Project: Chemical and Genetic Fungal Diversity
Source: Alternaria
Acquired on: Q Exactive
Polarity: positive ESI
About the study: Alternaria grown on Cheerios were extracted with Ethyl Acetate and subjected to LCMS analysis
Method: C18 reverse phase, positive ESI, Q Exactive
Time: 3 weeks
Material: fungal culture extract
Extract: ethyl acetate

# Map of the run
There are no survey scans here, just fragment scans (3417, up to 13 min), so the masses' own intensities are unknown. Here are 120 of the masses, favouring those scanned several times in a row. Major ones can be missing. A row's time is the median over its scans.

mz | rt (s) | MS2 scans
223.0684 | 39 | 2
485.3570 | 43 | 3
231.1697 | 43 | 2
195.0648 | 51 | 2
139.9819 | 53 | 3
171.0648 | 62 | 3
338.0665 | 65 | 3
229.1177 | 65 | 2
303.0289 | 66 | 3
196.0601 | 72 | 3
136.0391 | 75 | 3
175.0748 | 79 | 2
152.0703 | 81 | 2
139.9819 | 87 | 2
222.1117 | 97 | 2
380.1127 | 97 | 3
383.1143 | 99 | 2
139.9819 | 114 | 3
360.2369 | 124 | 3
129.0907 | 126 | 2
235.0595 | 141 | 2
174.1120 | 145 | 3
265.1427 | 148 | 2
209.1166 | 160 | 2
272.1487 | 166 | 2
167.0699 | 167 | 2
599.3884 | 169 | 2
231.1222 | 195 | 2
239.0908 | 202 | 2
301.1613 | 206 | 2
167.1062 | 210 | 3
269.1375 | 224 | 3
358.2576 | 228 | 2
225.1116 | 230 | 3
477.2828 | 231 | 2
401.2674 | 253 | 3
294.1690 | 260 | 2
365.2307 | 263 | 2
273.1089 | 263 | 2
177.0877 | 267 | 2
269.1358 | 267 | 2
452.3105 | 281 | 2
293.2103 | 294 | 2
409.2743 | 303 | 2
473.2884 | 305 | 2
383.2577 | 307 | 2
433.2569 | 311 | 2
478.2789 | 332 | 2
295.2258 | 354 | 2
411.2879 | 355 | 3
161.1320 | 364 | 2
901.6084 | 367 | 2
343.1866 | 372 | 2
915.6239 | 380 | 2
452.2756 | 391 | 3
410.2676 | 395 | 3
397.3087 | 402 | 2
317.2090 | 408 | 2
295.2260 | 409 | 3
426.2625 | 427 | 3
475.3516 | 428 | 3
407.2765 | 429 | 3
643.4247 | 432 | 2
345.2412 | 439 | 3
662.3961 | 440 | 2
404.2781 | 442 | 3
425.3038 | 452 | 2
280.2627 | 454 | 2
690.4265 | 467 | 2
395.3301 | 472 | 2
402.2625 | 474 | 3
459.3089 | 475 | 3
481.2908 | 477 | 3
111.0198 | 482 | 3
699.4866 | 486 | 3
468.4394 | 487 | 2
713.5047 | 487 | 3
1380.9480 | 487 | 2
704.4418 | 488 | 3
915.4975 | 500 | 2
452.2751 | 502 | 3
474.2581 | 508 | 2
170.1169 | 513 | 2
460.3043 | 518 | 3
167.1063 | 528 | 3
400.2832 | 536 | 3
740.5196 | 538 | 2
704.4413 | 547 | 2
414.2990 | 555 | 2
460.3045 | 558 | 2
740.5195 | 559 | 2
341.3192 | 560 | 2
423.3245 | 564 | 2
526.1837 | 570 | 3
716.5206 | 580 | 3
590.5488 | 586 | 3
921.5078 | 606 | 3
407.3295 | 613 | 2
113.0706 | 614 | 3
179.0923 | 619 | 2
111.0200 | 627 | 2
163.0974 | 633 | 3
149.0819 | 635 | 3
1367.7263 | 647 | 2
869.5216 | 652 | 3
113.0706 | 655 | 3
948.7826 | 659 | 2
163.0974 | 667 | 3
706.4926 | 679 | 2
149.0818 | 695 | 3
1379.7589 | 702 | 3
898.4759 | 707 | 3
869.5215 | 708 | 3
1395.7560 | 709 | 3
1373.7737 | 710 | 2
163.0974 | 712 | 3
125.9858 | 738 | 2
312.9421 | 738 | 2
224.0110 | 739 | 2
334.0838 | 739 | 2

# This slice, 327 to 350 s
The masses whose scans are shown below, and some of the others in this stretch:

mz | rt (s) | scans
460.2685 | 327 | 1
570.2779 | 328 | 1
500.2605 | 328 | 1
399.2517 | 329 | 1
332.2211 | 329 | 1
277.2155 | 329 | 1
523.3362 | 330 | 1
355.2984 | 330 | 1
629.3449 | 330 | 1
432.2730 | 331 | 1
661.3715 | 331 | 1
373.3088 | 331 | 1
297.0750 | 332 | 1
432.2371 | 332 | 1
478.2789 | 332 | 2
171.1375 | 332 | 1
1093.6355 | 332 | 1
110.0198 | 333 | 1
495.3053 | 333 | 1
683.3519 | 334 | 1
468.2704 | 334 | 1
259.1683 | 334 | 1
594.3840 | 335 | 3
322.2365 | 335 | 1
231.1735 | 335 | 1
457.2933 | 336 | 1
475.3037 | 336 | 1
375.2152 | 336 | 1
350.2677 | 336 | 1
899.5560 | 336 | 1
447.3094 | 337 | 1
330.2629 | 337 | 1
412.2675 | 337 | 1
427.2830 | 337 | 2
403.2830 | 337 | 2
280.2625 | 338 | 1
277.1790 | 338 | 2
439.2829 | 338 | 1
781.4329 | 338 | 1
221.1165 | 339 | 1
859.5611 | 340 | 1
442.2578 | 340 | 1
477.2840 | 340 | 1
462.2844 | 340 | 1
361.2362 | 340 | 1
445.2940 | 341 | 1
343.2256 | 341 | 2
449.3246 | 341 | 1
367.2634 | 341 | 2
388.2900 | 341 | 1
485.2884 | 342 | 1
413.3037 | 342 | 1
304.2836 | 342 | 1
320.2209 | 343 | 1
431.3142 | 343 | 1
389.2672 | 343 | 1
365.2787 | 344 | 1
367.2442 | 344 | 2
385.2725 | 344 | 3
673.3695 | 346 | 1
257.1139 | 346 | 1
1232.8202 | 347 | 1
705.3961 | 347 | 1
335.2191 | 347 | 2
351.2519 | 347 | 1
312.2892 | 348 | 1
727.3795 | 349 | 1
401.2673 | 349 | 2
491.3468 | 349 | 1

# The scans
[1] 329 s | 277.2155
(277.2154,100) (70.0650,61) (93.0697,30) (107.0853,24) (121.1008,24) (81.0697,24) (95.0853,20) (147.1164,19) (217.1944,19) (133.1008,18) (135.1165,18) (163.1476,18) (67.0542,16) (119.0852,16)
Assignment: Neutral losses: C2H4O2 to 217.1944. Small ions: 163.1476 C12H19+, 147.1164 C11H15+, 135.1165 C10H15+, 133.1008 C10H13+, 119.0852 C9H11+, 107.0853 C8H11+, 95.0853 C7H11+, 93.0697 C7H9+, 81.0697 C6H9+, 70.0650 C4H8N+, 67.0542 C5H7+. Often a marker: 70.0650 (proline immonium); isomers are possible. No confident formula. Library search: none.

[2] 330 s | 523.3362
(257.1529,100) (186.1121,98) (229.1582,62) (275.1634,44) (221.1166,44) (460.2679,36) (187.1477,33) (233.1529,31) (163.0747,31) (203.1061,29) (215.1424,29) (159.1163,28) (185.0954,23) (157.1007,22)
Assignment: Ion C28H47N2O7+, likely [M+NH4]+ of C28H43NO7; structure open. (p = 0.83).
Peak assignments: 157.1007: C12H13+; 159.1163: C12H15+; 163.0747: C10H11O2+; 185.0954: C13H13O+; 186.1121: C9H16NO3+; 187.1477: C14H19+; 203.1061: C13H15O2+; 215.1424: C15H19O+; 221.1166: C13H17O3+; 229.1582: C16H21O+; 233.1529: C15H21O2+; 257.1529: C17H21O2+; 275.1634: C17H23O3+; 460.2679: C26H38NO6+

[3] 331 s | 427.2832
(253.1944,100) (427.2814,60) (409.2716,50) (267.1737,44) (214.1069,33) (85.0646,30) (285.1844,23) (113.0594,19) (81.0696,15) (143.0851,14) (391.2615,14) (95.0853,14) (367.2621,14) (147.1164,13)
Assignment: Ion formula C27H39O4+; adduct and structure open. This scan alone may not settle the call. (p = 0.97).
Peak assignments: 81.0696: C6H9+; 85.0646: C5H9O+; 95.0853: C7H11+; 113.0594: C6H9O2+; 143.0851: C11H11+; 147.1164: C11H15+; 253.1944: C19H25+; 267.1737: C19H23O+; 285.1844: C19H25O2+; 367.2621: C25H35O2+ loss of C2H4O2; 391.2615: C27H35O2+ loss of 2 H2O; 409.2716: C27H37O3+ loss of H2O; 427.2814: precursor

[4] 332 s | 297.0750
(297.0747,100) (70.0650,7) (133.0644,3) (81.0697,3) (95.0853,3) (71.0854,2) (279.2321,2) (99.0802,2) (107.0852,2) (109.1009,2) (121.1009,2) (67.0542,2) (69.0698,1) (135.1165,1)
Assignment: Small ions: 109.1009 C8H13+, 107.0852 C8H11+, 99.0802 C6H11O+, 95.0853 C7H11+, 81.0697 C6H9+, 71.0854 C5H11+, 70.0650 C4H8N+, 69.0698 C5H9+, 67.0542 C5H7+. Often a marker: 70.0650 (proline immonium); isomers are possible. No confident formula. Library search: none.

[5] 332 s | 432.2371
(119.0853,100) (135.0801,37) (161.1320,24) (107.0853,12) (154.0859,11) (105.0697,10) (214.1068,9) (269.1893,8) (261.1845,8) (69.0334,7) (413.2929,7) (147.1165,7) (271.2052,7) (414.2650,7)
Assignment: Tentatively Eplerenone, COC(=O)C1C=C2CC(=O)CCC2(C)C23OC2CC2(C)C(CCC24CCC(=O)O4)C13 (C24H30O6, [M+NH4]+). (p = 0.50).
Peak assignments: 69.0334: C4H5O+; 105.0697: C8H9+; 107.0853: C8H11+; 119.0853: C9H11+; 135.0801: C9H11O+; 147.1165: C11H15+; 154.0859: C8H12NO2+; 161.1320: C12H17+; 214.1068: C10H16NO4+; 261.1845: C17H25O2+; 269.1893: C19H25O+; 271.2052: C19H27O+
Ranked candidates: Eplerenone, COC(=O)C1C=C2CC(=O)CCC2(C)C23OC2CC2(C)C(CCC24CCC(=O)O4)C13 as [M+NH4]+ (50%); Colpomenoic acid B, CC(C=CCC(C)C=CC=C(C)C(O)=C1C(=O)C(C)N(C)C1=O)=CC(C)C(O)C(=O)O as [M+H]+ (11%); Dimethyldibenzylidene sorbitol, Cc1ccc(C2OC3COC(c4ccc(C)c(C)c4)OC3C(C(O)CO)O2)cc1C as [M+NH4]+ (3%); not listed (36%)

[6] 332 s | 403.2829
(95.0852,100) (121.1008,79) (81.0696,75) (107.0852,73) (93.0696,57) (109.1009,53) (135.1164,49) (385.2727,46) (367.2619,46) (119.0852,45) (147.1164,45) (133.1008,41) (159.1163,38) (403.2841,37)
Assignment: Tentatively terpestacin, CC1=CCC2(C)C(=O)C(O)=C(C(C)CO)C2CC=C(C)C(O)CCC(C)=CCC1 (C25H38O4, [M+H]+). (p = 0.51).
Peak assignments: 81.0696: C6H9+; 93.0696: C7H9+; 95.0852: C7H11+; 107.0852: C8H11+; 109.1009: C8H13+; 119.0852: C9H11+; 133.1008: C10H13+; 135.1164: C10H15+; 147.1164: C11H15+; 159.1163: C12H15+; 367.2619: C25H35O2+ loss of 2 H2O; 385.2727: C25H37O3+ loss of H2O; 403.2841: precursor
Ranked candidates for C25H38O4 [M+H]+: terpestacin, CC1=CCC2(C)C(=O)C(O)=C(C(C)CO)C2CC=C(C)C(O)CCC(C)=CCC1 (51%); not listed (49%)

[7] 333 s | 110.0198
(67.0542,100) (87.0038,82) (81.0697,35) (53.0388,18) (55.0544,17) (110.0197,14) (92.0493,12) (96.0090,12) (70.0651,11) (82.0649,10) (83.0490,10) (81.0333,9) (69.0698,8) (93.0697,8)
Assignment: No confident formula. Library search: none.

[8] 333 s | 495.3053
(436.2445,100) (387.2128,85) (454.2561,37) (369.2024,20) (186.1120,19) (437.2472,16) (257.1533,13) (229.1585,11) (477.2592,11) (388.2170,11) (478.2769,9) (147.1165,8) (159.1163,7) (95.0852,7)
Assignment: Tentative composition C26H43N2O7+. (p = 0.59).
Peak assignments: 95.0852: C7H11+; 147.1165: C11H15+; 159.1163: C12H15+; 186.1120: C9H16NO3+; 229.1585: C16H21O+; 257.1533: C17H21O2+; 387.2128: C18H31N2O7+; 436.2445: C24H36O7+•; 478.2769: C26H40NO7+ loss of NH3

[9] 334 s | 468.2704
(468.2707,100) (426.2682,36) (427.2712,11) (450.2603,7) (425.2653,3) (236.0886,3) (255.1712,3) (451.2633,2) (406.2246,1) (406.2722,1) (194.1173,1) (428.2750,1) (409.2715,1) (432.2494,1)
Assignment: Ion formula C26H39NNaO5+; adduct and structure open. Another ion of the same compound would help confirm this.

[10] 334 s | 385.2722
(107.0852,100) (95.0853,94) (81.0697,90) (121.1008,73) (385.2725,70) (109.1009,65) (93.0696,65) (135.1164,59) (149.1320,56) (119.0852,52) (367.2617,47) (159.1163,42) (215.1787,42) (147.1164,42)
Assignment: Ion formula C25H37O3+; adduct and structure open. (p = 1.00).
Peak assignments: 81.0697: C6H9+; 93.0696: C7H9+; 95.0853: C7H11+; 107.0852: C8H11+; 109.1009: C8H13+; 119.0852: C9H11+; 135.1164: C10H15+; 147.1164: C11H15+; 149.1320: C11H17+; 159.1163: C12H15+; 215.1787: C16H23+; 367.2617: C25H35O2+ loss of H2O; 385.2725: precursor

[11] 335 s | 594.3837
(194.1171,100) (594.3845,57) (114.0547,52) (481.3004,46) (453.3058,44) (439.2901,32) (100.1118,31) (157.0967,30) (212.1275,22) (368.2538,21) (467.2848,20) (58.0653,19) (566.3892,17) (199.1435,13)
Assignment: Ion C30H52N5O7+, likely [M+H]+ of C30H51N5O7; structure open. (p = 1.00).
Peak assignments: 58.0653: C3H8N+; 100.1118: C6H14N+; 114.0547: C5H8NO2+; 157.0967: C7H13N2O2+; 194.1171: C11H16NO2+; 199.1435: C10H19N2O2+; 212.1275: C11H18NO3+; 368.2538: C19H34N3O4+; 439.2901: C22H39N4O5+; 453.3058: C23H41N4O5+; 467.2848: C23H39N4O6+; 481.3004: C24H41N4O6+; 566.3892: C29H52N5O6+ loss of CO; 594.3845: precursor
Ranked candidates for C30H51N5O7 [M+H]+: Destruxin B, CCC(C)C1N=C(O)C2CCCN2C(=O)C(CC(C)C)OC(=O)CCN=C(O)C(C)N(C)C(=O)C(C(C)C)N(C)C1=O (10%); Bursaphelocide-B, CCC(C)C1N=C(O)C2CCCN2C(=O)C(C(C)CC)OC(=O)CCN=C(O)C(C)N(C)C(=O)C(C(C)C)N(C)C1=O (5%); not listed (85%)

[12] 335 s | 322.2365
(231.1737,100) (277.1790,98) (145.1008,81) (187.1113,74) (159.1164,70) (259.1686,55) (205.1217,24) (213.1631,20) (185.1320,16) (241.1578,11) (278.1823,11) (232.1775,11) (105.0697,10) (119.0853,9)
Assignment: Tentative composition C19H32NO3+. (p = 0.81).
Peak assignments: 105.0697: C8H9+; 119.0853: C9H11+; 145.1008: C11H13+; 159.1164: C12H15+; 205.1217: C13H17O2+; 213.1631: C16H21+; 231.1737: C16H23O+ loss of C3H9NO2; 241.1578: C17H21O+; 259.1686: C17H23O2+; 277.1790: C17H25O3+ loss of C2H7N

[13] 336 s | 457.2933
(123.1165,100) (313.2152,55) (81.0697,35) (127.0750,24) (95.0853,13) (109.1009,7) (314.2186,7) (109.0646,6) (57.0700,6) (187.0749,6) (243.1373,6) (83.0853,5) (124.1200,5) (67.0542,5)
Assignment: Tentative composition C28H41O5+. (p = 0.81).
Peak assignments: 57.0700: C4H9+; 67.0542: C5H7+; 81.0697: C6H9+; 83.0853: C6H11+; 95.0853: C7H11+; 109.0646: C7H9O+; 109.1009: C8H13+; 123.1165: C9H15+; 127.0750: C7H11O2+; 187.0749: C12H11O2+; 243.1373: C16H19O2+; 313.2152: C21H29O2+

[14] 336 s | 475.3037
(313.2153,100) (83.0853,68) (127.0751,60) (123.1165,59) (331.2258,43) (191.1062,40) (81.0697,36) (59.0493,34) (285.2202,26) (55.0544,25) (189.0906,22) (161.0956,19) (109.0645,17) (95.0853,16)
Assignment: Ion formula C28H43O6+; adduct and structure open. (p = 0.99).
Peak assignments: 55.0544: C4H7+; 59.0493: C3H7O+; 81.0697: C6H9+; 83.0853: C6H11+; 95.0853: C7H11+; 109.0645: C7H9O+; 123.1165: C9H15+; 127.0751: C7H11O2+; 161.0956: C11H13O+; 189.0906: C12H13O2+; 191.1062: C12H15O2+; 285.2202: C20H29O+; 313.2153: C21H29O2+; 331.2258: C21H31O3+

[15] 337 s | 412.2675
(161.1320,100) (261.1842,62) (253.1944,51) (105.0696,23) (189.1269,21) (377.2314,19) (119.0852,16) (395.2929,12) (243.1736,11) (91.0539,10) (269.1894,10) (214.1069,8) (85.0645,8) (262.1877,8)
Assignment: Tentative composition C22H38NO6+. This scan alone may not settle the call. (p = 0.88).
Peak assignments: 85.0645: C5H9O+; 91.0539: C7H7+; 105.0696: C8H9+; 119.0852: C9H11+; 161.1320: C12H17+; 189.1269: C13H17O+; 214.1069: C10H16NO4+; 253.1944: C19H25+; 261.1842: C17H25O2+; 269.1894: C19H25O+; 377.2314: C22H33O5+ loss of H2O + NH3

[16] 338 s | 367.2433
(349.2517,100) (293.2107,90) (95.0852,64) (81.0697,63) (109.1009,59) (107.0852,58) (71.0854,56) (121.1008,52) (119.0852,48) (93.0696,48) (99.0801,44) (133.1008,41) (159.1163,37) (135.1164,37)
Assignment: Small ions: 159.1163 C12H15+, 135.1164 C10H15+, 133.1008 C10H13+, 119.0852 C9H11+, 109.1009 C8H13+, 107.0852 C8H11+, 99.0801 C6H11O+, 95.0852 C7H11+, 93.0696 C7H9+, 81.0697 C6H9+, 71.0854 C5H11+. No confident formula. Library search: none.

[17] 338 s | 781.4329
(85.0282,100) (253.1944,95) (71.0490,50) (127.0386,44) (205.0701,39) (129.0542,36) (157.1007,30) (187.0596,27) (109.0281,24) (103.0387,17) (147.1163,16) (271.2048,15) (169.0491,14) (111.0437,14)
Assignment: Ion C41H65O14+, likely [M+H]+ of C41H64O14; structure open. (p = 0.81).
Peak assignments: 71.0490: C4H7O+; 85.0282: C4H5O2+; 103.0387: C4H7O3+; 109.0281: C6H5O2+; 111.0437: C6H7O2+; 127.0386: C6H7O3+; 129.0542: C6H9O3+; 147.1163: C11H15+; 157.1007: C12H13+; 169.0491: C8H9O4+; 187.0596: C8H11O5+; 205.0701: C8H13O6+; 253.1944: C19H25+; 271.2048: C19H27O+

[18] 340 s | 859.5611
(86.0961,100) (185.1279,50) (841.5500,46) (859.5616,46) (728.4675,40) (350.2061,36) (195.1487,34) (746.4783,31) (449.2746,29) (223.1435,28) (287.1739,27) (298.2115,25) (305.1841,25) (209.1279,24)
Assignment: Neutral losses: H2O to 841.5500. Small ions: 86.0961 C5H12N+. Often a marker: 86.0961 (leucine or isoleucine immonium); isomers are possible. No confident formula. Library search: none.

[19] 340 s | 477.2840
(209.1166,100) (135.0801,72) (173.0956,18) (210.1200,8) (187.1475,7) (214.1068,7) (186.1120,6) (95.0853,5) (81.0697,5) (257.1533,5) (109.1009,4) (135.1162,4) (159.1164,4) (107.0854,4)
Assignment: [M+H]+ of C27H40O7, probably CCCCOCCOCC(O)COc1ccc(C(C)(C)c2ccc(OCC(O)CO)cc2)cc1. (p = 0.70).
Peak assignments: 81.0697: C6H9+; 95.0853: C7H11+; 109.1009: C8H13+; 135.0801: C9H11O+; 173.0956: C12H13O+; 187.1475: C14H19+; 209.1166: C12H17O3+; 257.1533: C17H21O2+
Ranked candidates for C27H40O7 [M+H]+: CCCCOCCOCC(O)COc1ccc(C(C)(C)c2ccc(OCC(O)CO)cc2)cc1 (70%); not listed (30%)

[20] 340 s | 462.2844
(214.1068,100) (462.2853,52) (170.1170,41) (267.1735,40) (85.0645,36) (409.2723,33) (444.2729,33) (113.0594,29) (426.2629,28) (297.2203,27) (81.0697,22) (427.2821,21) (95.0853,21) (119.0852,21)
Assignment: Tentative composition C26H40NO6+. (p = 0.77).
Peak assignments: 81.0697: C6H9+; 85.0645: C5H9O+; 95.0853: C7H11+; 113.0594: C6H9O2+; 119.0852: C9H11+; 170.1170: C9H16NO2+; 214.1068: C10H16NO4+; 267.1735: C19H23O+; 297.2203: C21H29O+; 426.2629: C26H36NO4+ loss of 2 H2O; 444.2729: C26H38NO5+ loss of H2O; 462.2853: precursor

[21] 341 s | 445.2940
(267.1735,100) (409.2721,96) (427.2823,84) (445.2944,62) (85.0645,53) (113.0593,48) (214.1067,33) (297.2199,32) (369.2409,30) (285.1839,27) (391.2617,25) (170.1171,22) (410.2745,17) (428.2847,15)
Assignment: Ion C27H41O5+, likely [M+H]+ of C27H40O5; structure open. (p = 0.87).
Peak assignments: 85.0645: C5H9O+; 113.0593: C6H9O2+; 267.1735: C19H23O+; 285.1839: C19H25O2+; 297.2199: C21H29O+; 369.2409: C24H33O3+ loss of C3H8O2; 391.2617: C27H35O2+ loss of 3 H2O; 409.2721: C27H37O3+ loss of 2 H2O; 427.2823: C27H39O4+ loss of H2O; 445.2944: precursor

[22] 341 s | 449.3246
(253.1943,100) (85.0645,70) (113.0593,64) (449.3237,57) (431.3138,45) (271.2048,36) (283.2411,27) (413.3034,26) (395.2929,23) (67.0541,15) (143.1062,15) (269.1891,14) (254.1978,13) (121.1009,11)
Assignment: Tentative composition C27H45O5+. (p = 0.59).
Peak assignments: 67.0541: C5H7+; 85.0645: C5H9O+; 113.0593: C6H9O2+; 143.1062: C8H15O2+; 271.2048: C19H27O+; 283.2411: C21H31+; 395.2929: C27H39O2+ loss of 3 H2O; 413.3034: C27H41O3+ loss of 2 H2O; 431.3138: C27H43O4+ loss of H2O; 449.3237: precursor

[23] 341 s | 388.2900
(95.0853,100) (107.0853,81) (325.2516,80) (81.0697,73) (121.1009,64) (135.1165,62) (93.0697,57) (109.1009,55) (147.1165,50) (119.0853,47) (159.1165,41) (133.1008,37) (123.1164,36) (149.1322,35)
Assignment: Small ions: 159.1165 C12H15+, 149.1322 C11H17+, 147.1165 C11H15+, 135.1165 C10H15+, 133.1008 C10H13+, 123.1164 C9H15+, 119.0853 C9H11+, 109.1009 C8H13+, 107.0853 C8H11+, 95.0853 C7H11+, 93.0697 C7H9+, 81.0697 C6H9+. No confident formula. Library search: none.

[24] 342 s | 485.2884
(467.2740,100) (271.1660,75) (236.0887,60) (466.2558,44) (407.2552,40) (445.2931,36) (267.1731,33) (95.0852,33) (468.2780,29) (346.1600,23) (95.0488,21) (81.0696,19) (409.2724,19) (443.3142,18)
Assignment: Small ions: 95.0852 C7H11+, 95.0488 C6H7O+, 81.0696 C6H9+. No confident formula. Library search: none.

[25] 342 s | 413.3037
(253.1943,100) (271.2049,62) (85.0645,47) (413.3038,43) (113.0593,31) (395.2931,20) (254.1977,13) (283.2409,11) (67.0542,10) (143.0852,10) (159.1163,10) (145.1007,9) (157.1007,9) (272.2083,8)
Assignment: Ion formula C27H41O3+; adduct and structure open. (p = 0.99).
Peak assignments: 67.0542: C5H7+; 85.0645: C5H9O+; 113.0593: C6H9O2+; 143.0852: C11H11+; 145.1007: C11H13+; 157.1007: C12H13+; 159.1163: C12H15+; 253.1943: C19H25+; 271.2049: C19H27O+; 283.2409: C21H31+; 395.2931: C27H39O2+ loss of H2O; 413.3038: precursor

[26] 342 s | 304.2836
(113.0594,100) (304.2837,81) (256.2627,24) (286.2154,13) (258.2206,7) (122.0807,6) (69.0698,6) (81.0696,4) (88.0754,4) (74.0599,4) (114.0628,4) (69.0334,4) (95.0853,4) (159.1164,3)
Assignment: Tentatively N,N-bis(2-hydroxyethyl)tridecan-1-amine oxide, CCCCCCCCCCCCC[N+]([O-])(CCO)CCO or a related isomer (C17H37NO3, [M+H]+). (p = 0.56).
Peak assignments: 69.0698: C5H9+; 74.0599: C3H8NO+; 81.0696: C6H9+; 88.0754: C4H10NO+; 113.0594: C6H9O2+; 122.0807: C4H12NO3+; 256.2627: C16H34NO+ loss of CH4O2; 304.2837: precursor

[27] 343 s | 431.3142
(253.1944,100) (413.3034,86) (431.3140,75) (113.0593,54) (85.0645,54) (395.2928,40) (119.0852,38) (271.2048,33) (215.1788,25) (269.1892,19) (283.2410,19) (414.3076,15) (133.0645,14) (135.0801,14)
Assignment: Tentative composition C27H43O4+. (p = 0.81). Likely class: Steroids and steroid derivatives.
Peak assignments: 85.0645: C5H9O+; 113.0593: C6H9O2+; 119.0852: C9H11+; 133.0645: C9H9O+; 135.0801: C9H11O+; 215.1788: C16H23+; 253.1944: C19H25+; 269.1892: C19H25O+; 271.2048: C19H27O+; 283.2410: C21H31+; 395.2928: C27H39O2+ loss of 2 H2O; 413.3034: C27H41O3+ loss of H2O; 431.3140: precursor

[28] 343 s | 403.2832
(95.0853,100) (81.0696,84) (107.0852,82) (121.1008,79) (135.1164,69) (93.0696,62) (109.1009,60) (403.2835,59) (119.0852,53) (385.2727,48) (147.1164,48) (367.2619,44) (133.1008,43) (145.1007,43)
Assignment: Tentatively terpestacin, CC1=CCC2(C)C(=O)C(O)=C(C(C)CO)C2CC=C(C)C(O)CCC(C)=CCC1 (C25H38O4, [M+H]+). (p = 0.51).
Peak assignments: 81.0696: C6H9+; 93.0696: C7H9+; 95.0853: C7H11+; 107.0852: C8H11+; 109.1009: C8H13+; 119.0852: C9H11+; 133.1008: C10H13+; 135.1164: C10H15+; 145.1007: C11H13+; 147.1164: C11H15+; 367.2619: C25H35O2+ loss of 2 H2O; 385.2727: C25H37O3+ loss of H2O; 403.2835: precursor
Ranked candidates for C25H38O4 [M+H]+: terpestacin, CC1=CCC2(C)C(=O)C(O)=C(C(C)CO)C2CC=C(C)C(O)CCC(C)=CCC1 (51%); not listed (49%)

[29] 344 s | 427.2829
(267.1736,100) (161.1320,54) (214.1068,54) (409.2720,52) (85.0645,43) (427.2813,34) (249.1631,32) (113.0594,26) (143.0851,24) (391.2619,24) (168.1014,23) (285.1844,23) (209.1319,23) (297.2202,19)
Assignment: Ion formula C27H39O4+; adduct and structure open. (p = 0.96).
Peak assignments: 85.0645: C5H9O+; 113.0594: C6H9O2+; 143.0851: C11H11+; 161.1320: C12H17+; 209.1319: C16H17+; 249.1631: C19H21+; 267.1736: C19H23O+; 285.1844: C19H25O2+; 297.2202: C21H29O+; 391.2619: C27H35O2+ loss of 2 H2O; 409.2720: C27H37O3+ loss of H2O; 427.2813: precursor

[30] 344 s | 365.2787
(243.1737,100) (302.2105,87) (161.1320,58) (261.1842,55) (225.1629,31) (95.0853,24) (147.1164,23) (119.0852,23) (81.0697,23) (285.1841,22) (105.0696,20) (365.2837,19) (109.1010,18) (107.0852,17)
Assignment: Small ions: 161.1320 C12H17+, 147.1164 C11H15+, 119.0852 C9H11+, 109.1010 C8H13+, 107.0852 C8H11+, 105.0696 C8H9+, 95.0853 C7H11+, 81.0697 C6H9+. Tentative formulas, best first: C21H37N2O3+, score 0.27. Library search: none.

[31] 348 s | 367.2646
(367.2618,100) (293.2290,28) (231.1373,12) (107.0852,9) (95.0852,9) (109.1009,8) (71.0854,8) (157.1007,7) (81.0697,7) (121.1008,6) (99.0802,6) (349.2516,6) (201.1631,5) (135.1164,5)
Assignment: Tentative composition C25H35O2+. (p = 0.77).
Peak assignments: 71.0854: C5H11+; 81.0697: C6H9+; 95.0852: C7H11+; 99.0802: C6H11O+; 107.0852: C8H11+; 109.1009: C8H13+; 135.1164: C10H15+; 157.1007: C12H13+; 201.1631: C15H21+; 231.1373: C15H19O2+; 349.2516: C25H33O+ loss of H2O; 367.2618: precursor

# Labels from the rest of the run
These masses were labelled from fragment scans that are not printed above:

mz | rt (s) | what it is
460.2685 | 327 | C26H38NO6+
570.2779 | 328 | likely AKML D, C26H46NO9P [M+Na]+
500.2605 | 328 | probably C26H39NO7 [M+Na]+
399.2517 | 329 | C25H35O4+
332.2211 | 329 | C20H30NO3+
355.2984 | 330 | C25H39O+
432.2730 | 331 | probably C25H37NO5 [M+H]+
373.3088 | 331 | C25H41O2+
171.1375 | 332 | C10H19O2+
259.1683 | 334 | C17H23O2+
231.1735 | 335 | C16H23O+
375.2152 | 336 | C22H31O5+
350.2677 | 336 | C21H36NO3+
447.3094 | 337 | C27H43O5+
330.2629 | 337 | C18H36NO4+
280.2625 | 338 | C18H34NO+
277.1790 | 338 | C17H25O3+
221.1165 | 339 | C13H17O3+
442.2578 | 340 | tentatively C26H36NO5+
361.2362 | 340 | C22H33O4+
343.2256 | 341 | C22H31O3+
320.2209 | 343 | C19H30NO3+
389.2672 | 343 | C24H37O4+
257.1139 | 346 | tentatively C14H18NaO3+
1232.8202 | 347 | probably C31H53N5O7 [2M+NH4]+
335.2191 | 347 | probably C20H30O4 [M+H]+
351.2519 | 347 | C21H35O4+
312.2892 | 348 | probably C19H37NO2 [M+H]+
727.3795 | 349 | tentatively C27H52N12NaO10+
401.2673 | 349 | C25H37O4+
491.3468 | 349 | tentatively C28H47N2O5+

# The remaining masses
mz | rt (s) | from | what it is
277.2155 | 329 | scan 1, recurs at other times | unassigned (perhaps background, or a peak's tail)
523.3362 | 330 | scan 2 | probably C28H43NO7 [M+NH4]+
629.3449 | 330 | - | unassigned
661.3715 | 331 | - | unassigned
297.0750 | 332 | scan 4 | unassigned
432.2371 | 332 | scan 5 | tentatively Eplerenone, C24H30O6 [M+NH4]+
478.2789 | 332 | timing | probably [M+H]+ of the molecule that gives 500.2605 (C26H39NO7)
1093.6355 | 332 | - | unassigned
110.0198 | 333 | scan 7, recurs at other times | unassigned (perhaps background, or a peak's tail)
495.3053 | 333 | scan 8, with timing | probably [M+NH4]+ of the molecule that gives 500.2605 (C26H39NO7)
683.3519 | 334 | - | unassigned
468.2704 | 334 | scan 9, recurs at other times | probably C26H39NNaO5+ (perhaps background, or a peak's tail)
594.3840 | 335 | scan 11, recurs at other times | probably C30H51N5O7 [M+H]+ (perhaps background, or a peak's tail)
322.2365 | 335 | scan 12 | tentatively C19H32NO3+
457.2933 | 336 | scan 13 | tentatively C28H41O5+
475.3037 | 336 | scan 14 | C28H43O6+
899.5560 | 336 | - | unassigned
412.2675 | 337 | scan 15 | tentatively C22H38NO6+
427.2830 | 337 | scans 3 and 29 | probably C27H39O4+
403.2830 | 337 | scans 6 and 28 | tentatively terpestacin, C25H38O4 [M+H]+
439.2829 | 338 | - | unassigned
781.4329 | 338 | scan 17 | probably C41H64O14 [M+H]+
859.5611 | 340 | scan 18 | unassigned
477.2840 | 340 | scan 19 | likely CCCCOCCOCC(O)COc1ccc(C(C)(C)c2ccc(OCC(O)CO)cc2)cc1, C27H40O7 [M+H]+, usually a lab contaminant
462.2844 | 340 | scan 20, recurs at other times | tentatively C26H40NO6+ (perhaps background, or a peak's tail)
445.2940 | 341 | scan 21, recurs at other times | probably C27H40O5 [M+H]+ (perhaps background, or a peak's tail)
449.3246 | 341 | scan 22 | tentatively C27H45O5+
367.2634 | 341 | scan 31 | tentatively C25H35O2+
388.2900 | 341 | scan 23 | unassigned
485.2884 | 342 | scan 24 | unassigned
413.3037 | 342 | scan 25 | C27H41O3+
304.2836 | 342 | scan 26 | tentatively N,N-bis(2-hydroxyethyl)tridecan-1-amine oxide or an isomer, C17H37NO3 [M+H]+, usually a lab contaminant
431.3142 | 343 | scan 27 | tentatively C27H43O4+
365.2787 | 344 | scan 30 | unassigned
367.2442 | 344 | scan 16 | unassigned
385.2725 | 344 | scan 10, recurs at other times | C25H37O3+ (perhaps background, or a peak's tail)
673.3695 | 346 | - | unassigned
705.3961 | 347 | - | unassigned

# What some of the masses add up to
- At 328 s, 3 masses probably come from one molecule, C26H39NO7: 500.2605 [M+Na]+, 478.2789 [M+H]+ and 495.3053 [M+NH4]+.